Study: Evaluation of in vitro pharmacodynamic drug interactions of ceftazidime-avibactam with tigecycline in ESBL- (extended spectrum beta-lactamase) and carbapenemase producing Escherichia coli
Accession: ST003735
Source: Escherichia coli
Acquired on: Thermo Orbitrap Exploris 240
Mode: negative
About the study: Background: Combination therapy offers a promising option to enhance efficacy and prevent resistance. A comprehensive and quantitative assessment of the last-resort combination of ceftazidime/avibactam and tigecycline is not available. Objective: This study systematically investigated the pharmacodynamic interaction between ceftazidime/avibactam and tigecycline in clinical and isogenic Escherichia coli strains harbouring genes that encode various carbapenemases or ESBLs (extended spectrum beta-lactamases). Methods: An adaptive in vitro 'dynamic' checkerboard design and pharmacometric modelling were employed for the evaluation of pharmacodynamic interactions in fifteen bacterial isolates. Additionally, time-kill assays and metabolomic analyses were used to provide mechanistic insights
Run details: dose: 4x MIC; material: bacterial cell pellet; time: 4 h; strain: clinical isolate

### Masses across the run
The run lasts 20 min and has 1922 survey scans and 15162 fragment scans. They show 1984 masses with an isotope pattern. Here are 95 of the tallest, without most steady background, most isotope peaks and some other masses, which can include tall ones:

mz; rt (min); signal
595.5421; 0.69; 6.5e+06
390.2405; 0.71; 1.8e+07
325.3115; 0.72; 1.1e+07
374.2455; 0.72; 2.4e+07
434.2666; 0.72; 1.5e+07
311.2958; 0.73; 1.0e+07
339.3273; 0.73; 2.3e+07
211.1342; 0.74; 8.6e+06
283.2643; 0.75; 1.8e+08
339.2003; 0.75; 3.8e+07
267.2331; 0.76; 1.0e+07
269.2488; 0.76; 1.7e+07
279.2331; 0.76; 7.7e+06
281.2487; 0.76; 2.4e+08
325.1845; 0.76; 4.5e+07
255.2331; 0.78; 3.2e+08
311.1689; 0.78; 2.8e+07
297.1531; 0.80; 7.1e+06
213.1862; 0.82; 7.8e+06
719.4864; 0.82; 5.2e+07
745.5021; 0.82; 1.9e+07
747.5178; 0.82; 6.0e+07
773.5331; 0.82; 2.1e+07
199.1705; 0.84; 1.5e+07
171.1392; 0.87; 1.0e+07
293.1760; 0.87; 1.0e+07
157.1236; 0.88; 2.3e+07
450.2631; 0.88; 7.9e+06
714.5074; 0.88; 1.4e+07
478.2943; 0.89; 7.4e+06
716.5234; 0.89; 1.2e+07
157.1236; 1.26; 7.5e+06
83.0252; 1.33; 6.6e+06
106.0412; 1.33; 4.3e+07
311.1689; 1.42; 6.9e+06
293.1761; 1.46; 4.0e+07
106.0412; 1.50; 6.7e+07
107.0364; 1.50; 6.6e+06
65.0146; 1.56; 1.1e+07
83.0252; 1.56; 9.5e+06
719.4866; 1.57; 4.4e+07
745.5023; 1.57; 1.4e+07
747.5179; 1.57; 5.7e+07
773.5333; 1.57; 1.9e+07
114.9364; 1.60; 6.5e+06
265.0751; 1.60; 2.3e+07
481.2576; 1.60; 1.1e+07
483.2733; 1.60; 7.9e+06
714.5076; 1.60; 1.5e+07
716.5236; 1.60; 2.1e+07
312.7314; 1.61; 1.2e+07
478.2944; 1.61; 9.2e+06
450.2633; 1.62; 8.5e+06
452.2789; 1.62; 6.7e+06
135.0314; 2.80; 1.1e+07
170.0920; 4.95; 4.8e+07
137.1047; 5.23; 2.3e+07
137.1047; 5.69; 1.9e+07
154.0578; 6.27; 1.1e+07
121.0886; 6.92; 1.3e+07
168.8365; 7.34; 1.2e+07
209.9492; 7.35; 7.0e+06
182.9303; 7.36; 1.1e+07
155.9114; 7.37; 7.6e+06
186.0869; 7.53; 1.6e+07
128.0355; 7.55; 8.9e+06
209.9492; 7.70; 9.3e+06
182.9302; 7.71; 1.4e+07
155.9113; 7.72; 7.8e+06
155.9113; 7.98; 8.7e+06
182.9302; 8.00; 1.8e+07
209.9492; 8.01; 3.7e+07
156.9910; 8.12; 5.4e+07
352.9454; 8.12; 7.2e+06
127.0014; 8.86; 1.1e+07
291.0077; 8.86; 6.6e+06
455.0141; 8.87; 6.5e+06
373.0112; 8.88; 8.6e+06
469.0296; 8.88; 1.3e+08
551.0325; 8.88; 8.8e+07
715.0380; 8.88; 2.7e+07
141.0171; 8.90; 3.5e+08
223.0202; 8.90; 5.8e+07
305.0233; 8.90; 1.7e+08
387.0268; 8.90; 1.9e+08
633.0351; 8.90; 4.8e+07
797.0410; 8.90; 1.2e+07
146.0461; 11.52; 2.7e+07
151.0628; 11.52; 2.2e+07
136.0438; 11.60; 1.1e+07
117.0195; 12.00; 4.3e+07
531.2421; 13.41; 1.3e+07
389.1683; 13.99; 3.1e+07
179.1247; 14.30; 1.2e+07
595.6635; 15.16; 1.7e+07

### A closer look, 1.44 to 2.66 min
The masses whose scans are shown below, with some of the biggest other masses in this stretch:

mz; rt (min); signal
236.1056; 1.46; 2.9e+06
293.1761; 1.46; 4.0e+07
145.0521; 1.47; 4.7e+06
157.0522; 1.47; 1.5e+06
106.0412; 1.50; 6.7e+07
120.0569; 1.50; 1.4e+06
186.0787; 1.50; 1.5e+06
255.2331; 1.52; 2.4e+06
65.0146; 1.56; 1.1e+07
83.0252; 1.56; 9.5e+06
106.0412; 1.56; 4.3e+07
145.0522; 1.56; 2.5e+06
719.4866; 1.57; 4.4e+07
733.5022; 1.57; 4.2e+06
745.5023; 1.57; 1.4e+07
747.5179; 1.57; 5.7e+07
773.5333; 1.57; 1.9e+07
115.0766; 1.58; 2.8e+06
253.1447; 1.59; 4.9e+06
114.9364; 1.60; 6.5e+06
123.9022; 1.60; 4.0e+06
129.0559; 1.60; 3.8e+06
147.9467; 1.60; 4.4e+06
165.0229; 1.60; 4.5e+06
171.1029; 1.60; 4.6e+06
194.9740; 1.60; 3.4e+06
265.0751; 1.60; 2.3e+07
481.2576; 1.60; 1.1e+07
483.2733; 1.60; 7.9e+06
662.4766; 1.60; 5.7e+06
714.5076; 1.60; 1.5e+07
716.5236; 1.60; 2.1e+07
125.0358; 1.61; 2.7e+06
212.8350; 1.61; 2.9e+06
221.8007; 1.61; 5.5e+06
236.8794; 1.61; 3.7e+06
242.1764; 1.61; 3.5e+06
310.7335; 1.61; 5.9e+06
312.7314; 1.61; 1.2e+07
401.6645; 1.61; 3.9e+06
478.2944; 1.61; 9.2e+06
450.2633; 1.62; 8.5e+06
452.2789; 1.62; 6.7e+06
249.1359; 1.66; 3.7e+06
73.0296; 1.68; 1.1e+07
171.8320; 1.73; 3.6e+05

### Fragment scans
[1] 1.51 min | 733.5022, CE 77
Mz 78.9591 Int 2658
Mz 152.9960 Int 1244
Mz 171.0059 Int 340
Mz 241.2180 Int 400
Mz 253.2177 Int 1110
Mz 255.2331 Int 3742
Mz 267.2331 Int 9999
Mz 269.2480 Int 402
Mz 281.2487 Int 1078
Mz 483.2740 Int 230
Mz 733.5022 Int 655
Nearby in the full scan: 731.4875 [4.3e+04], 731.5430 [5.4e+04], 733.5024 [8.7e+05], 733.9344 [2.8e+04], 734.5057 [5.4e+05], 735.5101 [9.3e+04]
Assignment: PG 16:0_17:1, C39H75O10P, [M-H]-; phosphatidylglycerol (or its isomer BMP) by its class-specific fragments. Double-bond positions are not determined.
Peak formulas, by exact mass:
78.9591 = O3P-
152.9960 = C3H6O5P-
253.2177 = C16H29O2-
255.2331 = C16H31O2-
267.2331 = C17H31O2-
269.2480 = C17H33O2-
281.2487 = C18H33O2-
733.5022 = C39H74O10P- (precursor)

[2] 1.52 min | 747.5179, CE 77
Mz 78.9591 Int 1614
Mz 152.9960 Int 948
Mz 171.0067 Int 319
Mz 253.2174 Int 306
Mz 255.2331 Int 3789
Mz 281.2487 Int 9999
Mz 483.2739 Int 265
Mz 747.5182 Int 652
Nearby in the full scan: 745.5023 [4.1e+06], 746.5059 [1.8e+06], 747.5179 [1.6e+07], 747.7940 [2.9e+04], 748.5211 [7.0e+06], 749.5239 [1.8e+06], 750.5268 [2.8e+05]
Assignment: Lipid: PG 16:0_18:1 (C40H77O10P, [M-H]-).
Peak formulas, by exact mass:
78.9591 = O3P-
152.9960 = C3H6O5P-
255.2331 = C16H31O2-
281.2487 = C18H33O2-
747.5182 = C40H76O10P- (precursor)

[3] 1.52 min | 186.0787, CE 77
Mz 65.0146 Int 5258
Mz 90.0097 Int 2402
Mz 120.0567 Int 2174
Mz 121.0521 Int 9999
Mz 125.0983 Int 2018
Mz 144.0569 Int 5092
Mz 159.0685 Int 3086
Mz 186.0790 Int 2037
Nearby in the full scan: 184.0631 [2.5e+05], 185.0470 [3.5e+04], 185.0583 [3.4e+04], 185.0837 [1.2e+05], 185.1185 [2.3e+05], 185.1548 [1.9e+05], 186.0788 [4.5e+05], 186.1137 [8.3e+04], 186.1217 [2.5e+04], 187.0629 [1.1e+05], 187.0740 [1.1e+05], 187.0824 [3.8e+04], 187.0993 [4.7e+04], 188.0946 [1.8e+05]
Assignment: Ion formula C9H8N5-; adduct and structure open.
Peak formulas, by exact mass:
65.0146 = C3HN2-
90.0097 = C4N3- loss of C5H8N2
120.0567 = C6H6N3- loss of C3H2N2
121.0521 = C5H5N4- loss of C4H3N
144.0569 = C8H6N3- loss of CH2N2
159.0685 = C8H7N4- loss of HCN
186.0790 = C9H8N5- (precursor)

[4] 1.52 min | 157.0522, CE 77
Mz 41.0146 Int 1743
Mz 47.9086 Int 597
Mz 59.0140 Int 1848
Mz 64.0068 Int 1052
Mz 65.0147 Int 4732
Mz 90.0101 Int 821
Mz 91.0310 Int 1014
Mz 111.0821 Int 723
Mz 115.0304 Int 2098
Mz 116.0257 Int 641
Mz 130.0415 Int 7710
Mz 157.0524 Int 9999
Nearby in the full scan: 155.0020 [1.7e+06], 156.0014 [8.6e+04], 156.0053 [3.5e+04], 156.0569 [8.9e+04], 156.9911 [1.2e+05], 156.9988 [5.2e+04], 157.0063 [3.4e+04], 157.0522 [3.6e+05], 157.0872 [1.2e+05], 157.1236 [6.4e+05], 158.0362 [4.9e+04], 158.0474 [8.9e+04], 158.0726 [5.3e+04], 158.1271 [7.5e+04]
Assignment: Likely formula C8H6N4 ([M-H]-, ion C8H5N4-).
Chance of each structure for C8H6N4 [M-H]-:
[3-(cyanoamino)phenyl]cyanamide, N#CNc1cccc(NC#N)c1, p=0.34
1H-benzimidazol-2-ylcyanamide, N#CNc1nc2ccccc2[nH]1, p=0.11
2-amino-3H-benzimidazole-5-carbonitrile, N#Cc1ccc2nc(N)[nH]c2c1, p=0.04
[2-(cyanoamino)phenyl]cyanamide, N#CNc1ccccc1NC#N, p=0.04
not listed, p=0.47
Peak formulas, by exact mass:
64.0068 = C3N2-•
65.0147 = C3HN2- loss of C5H4N2
90.0101 = C4N3- loss of C4H5N
91.0310 = C5H3N2- loss of C3H2N2
130.0415 = C7H4N3- loss of HCN
157.0524 = C8H5N4- (precursor)

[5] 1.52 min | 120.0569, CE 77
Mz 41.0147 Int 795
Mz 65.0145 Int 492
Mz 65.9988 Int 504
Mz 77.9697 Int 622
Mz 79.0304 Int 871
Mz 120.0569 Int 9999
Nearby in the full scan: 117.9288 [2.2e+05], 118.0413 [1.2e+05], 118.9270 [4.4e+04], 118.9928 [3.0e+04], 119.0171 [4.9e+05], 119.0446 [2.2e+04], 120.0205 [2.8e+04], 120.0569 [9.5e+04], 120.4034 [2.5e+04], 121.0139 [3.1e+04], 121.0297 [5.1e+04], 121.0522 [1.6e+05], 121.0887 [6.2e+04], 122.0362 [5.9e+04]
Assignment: Comes out with scan 3, which has this ion among its fragments, so it may be a piece broken off in the ion source. Without that clue: Likely formula C6H7N3 ([M-H]-, ion C6H6N3-).
Chance of each structure for C6H7N3 [M-H]-:
2,5-dimethyl-1H-imidazole-4-carbonitrile, Cc1nc(C#N)c(C)[nH]1, p=0.07
3,5-dimethyl-1H-pyrazole-4-carbonitrile, Cc1n[nH]c(C)c1C#N, p=0.06
not listed, p=0.87
Peak formulas, by exact mass:
65.0145 = C3HN2- loss of C3H5N
79.0304 = C4H3N2- loss of C2H3N
120.0569 = C6H6N3- (precursor)

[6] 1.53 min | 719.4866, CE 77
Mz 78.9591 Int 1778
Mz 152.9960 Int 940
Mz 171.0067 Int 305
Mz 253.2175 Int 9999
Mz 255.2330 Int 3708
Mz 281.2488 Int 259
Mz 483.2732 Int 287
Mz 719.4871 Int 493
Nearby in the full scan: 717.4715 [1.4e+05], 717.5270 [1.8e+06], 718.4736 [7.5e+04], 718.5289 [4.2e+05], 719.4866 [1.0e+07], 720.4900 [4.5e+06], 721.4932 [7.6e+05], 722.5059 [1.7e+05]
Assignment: Lipid: PG 16:0_16:1 (C38H73O10P, [M-H]-).
Peak formulas, by exact mass:
78.9591 = O3P-
152.9960 = C3H6O5P-
253.2175 = C16H29O2-
255.2330 = C16H31O2-
719.4871 = C38H72O10P- (precursor)

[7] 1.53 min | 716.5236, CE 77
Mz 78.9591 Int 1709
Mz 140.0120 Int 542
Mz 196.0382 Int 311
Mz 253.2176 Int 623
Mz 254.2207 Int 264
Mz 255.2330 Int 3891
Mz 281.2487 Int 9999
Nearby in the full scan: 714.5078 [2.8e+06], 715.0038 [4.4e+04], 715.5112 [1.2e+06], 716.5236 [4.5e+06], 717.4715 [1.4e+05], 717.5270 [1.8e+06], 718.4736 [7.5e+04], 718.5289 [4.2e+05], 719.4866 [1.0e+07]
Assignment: phosphatidylethanolamine; PE 16:0_18:1; C39H76NO8P; [M-H]-. Chain lengths come from the fragments; sn-positions and double-bond positions are open.
Peak formulas, by exact mass:
78.9591 = O3P-
140.0120 = C2H7NO4P-
253.2176 = C16H29O2-
255.2330 = C16H31O2-
281.2487 = C18H33O2-

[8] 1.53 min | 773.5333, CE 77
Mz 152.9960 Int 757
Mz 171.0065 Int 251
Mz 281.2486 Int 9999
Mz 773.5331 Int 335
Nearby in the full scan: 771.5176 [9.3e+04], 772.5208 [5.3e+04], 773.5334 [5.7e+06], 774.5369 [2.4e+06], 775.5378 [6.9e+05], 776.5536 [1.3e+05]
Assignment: PG 18:1_18:1, C42H79O10P, [M-H]-; phosphatidylglycerol (or its isomer BMP) by its class-specific fragments. Double-bond positions are not determined.
Peak formulas, by exact mass:
152.9960 = C3H6O5P-
281.2486 = C18H33O2-
773.5331 = C42H78O10P- (precursor)

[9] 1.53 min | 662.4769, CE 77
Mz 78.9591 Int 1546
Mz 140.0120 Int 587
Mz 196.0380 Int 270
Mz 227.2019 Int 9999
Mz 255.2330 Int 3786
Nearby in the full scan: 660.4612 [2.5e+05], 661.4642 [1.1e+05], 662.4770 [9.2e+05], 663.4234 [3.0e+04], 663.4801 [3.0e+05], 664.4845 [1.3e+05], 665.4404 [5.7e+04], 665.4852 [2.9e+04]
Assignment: Level 3: PE 14:0_16:0 | C35H70NO8P | [M-H]-.
Peak formulas, by exact mass:
78.9591 = O3P-
140.0120 = C2H7NO4P-
227.2019 = C14H27O2-
255.2330 = C16H31O2-

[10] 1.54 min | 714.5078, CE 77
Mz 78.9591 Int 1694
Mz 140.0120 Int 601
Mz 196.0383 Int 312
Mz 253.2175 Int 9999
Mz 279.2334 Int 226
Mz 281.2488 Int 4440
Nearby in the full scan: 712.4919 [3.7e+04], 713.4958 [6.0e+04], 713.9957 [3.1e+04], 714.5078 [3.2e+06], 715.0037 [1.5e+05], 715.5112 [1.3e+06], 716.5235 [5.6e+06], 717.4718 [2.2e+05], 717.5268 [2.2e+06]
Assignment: The fragments point to phosphatidylethanolamine: PE 16:1_18:1, C39H74NO8P, [M-H]-. Chain lengths come from the fragments; sn-positions and double-bond positions are open.
Peak formulas, by exact mass:
78.9591 = O3P-
140.0120 = C2H7NO4P-
253.2175 = C16H29O2-
281.2488 = C18H33O2-

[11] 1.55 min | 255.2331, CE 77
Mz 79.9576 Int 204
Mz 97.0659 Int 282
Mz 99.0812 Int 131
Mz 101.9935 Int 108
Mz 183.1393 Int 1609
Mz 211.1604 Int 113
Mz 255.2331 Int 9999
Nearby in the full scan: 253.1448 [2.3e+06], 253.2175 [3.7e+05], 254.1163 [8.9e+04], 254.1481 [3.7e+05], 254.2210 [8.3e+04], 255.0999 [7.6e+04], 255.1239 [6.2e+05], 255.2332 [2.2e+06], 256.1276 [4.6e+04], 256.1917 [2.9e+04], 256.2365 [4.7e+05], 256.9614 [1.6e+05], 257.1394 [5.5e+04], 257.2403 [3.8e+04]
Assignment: Ion formula C16H31O2-; adduct and structure open. Class: Fatty Acyls. May be an in-source fragment.
Peak formulas, by exact mass:
97.0659 = C6H9O-
99.0812 = C6H11O-
183.1393 = C11H19O2- loss of C5H12
255.2331 = C16H31O2- (precursor)

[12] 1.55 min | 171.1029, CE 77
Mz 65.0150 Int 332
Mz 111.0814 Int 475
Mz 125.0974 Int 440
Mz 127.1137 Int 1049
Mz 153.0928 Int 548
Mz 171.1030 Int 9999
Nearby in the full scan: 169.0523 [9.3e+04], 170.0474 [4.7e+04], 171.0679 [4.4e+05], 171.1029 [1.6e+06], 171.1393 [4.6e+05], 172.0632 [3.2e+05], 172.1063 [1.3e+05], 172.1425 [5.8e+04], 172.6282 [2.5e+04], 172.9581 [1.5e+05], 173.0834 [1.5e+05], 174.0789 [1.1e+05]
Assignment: Ion formula C9H15O3-; adduct and structure open.
Peak formulas, by exact mass:
111.0814 = C7H11O- loss of C2H4O2
125.0974 = C8H13O- loss of CH2O2
127.1137 = C8H15O- loss of CO2
153.0928 = C9H13O2- loss of H2O
171.1030 = C9H15O3- (precursor)

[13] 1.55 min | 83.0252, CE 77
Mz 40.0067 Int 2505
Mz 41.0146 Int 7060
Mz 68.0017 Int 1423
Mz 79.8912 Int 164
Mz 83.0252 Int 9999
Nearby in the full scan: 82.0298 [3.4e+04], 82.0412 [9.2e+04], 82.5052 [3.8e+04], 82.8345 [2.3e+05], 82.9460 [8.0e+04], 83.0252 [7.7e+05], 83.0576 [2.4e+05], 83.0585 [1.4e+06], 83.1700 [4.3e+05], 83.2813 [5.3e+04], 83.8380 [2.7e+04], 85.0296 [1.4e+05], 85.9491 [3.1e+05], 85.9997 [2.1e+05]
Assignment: Likely formula C3H4N2O ([M-H]-, ion C3H3N2O-).
Chance of each structure for C3H4N2O [M-H]-:
N-cyanoacetamide, CC(=O)NC#N, p=0.43
not listed, p=0.57
Peak formulas, by exact mass:
68.0017 = C2N2O-•
83.0252 = C3H3N2O- (precursor)

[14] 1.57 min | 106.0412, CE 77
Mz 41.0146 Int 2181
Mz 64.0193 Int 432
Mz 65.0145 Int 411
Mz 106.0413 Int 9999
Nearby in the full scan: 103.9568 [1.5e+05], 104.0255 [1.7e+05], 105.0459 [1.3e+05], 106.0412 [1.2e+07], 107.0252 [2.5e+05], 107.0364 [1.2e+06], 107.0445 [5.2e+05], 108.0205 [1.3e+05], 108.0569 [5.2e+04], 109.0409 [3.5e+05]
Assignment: Likely formula C5H5N3 ([M-H]-, ion C5H4N3-).
Chance of each structure for C5H5N3 [M-H]-:
5-ethynyl-1H-imidazol-2-amine, C#Cc1cnc(N)[nH]1, p=0.11
CC(CC#N)=NC#N (in silico), p=0.04
not listed, p=0.85
Peak formulas, by exact mass:
64.0193 = C4H2N- loss of CH2N2
65.0145 = C3HN2- loss of C2H3N
106.0413 = C5H4N3- (precursor)

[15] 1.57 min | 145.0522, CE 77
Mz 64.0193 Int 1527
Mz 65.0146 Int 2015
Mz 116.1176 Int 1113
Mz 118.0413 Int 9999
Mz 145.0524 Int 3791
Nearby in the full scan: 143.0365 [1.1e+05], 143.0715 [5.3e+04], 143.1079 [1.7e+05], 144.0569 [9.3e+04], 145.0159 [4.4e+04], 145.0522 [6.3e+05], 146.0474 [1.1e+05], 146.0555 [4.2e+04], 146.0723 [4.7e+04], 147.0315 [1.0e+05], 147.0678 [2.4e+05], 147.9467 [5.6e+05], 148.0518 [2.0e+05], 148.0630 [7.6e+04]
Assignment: Likely formula C7H6N4 ([M-H]-, ion C7H5N4-).
Peak formulas, by exact mass:
64.0193 = C4H2N- loss of C3H3N3
65.0146 = C3HN2- loss of C4H4N2
118.0413 = C6H4N3- loss of HCN
145.0524 = C7H5N4- (precursor)

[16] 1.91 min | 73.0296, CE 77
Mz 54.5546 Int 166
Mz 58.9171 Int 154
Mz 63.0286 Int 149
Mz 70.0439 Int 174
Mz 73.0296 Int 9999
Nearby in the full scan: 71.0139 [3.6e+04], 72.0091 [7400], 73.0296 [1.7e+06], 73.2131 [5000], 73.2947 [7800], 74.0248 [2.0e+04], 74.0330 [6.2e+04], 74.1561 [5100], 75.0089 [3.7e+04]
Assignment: Ion formula C3H5O2-; adduct and structure open.

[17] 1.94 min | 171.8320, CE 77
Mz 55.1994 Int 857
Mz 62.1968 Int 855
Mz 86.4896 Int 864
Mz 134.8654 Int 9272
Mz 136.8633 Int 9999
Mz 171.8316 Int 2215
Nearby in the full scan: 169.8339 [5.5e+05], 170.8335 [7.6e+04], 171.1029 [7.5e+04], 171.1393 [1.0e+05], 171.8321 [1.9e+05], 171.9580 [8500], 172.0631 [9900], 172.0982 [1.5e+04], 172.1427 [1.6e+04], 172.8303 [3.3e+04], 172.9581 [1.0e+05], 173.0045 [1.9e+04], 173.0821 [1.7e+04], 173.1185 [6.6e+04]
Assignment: Reads as inorganic or metal-containing ion. A better scan would help confirm this.

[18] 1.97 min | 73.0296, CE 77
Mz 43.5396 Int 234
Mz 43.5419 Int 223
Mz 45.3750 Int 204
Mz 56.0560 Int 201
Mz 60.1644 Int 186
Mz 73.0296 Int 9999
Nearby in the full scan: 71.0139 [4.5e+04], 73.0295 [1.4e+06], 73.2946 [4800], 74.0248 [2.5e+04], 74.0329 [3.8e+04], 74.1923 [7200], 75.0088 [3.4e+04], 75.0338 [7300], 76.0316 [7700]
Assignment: Ion formula C3H5O2-; adduct and structure open. A better scan would help confirm this.

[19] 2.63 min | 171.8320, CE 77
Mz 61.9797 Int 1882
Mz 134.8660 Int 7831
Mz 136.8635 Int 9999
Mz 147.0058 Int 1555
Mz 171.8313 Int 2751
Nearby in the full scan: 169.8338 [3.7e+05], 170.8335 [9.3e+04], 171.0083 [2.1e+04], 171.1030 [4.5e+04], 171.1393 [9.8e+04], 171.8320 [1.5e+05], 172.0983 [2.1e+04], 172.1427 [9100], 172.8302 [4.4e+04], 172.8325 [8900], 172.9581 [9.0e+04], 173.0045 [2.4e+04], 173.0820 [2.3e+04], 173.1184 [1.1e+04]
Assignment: Reads as inorganic or metal-containing ion. A better scan would help confirm this.

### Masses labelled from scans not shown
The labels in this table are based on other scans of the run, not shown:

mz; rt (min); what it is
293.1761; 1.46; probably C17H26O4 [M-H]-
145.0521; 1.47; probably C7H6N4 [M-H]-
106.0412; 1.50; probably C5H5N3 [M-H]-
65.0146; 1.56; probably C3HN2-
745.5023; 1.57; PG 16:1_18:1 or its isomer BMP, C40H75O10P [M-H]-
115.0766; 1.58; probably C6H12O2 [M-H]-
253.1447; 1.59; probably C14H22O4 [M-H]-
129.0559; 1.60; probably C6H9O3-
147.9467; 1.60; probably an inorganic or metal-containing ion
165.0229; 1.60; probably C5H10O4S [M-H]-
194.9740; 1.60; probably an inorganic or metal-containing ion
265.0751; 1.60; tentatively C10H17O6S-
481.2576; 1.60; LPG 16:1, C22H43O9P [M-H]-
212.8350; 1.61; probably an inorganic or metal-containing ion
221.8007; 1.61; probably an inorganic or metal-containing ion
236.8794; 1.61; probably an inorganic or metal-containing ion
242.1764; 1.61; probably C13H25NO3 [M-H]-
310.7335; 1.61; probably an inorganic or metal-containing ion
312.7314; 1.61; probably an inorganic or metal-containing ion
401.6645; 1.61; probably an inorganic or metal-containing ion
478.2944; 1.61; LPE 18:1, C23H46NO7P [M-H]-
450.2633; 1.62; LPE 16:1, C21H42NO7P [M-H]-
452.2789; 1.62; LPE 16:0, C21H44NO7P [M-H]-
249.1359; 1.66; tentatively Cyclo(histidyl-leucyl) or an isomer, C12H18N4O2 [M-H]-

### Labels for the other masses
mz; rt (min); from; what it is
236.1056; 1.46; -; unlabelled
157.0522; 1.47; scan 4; probably C8H6N4 [M-H]-
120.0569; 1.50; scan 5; probably C6H7N3 [M-H]-
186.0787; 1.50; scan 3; C9H8N5-
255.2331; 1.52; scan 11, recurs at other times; C16H31O2- (perhaps background, or a peak's tail)
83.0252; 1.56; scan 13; probably C3H4N2O [M-H]-
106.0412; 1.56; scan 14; probably C5H5N3 [M-H]-
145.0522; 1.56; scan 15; probably C7H6N4 [M-H]-
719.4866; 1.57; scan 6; PG 16:0_16:1 or its isomer BMP, C38H73O10P [M-H]-
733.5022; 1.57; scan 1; PG 16:0_17:1 or its isomer BMP, C39H75O10P [M-H]-
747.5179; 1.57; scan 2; PG 16:0_18:1 or its isomer BMP, C40H77O10P [M-H]-
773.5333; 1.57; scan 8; PG 18:1_18:1 or its isomer BMP, C42H79O10P [M-H]-
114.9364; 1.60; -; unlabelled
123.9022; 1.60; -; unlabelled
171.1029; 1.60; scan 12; C9H15O3-
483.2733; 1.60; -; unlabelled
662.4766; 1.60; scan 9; PE 14:0_16:0, C35H70NO8P [M-H]-
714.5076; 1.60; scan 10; PE 16:1_18:1, C39H74NO8P [M-H]-
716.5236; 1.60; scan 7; PE 16:0_18:1, C39H76NO8P [M-H]-
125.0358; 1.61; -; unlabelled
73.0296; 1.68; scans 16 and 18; probably C3H5O2-
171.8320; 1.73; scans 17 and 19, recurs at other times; probably an inorganic or metal-containing ion (perhaps background, or a peak's tail)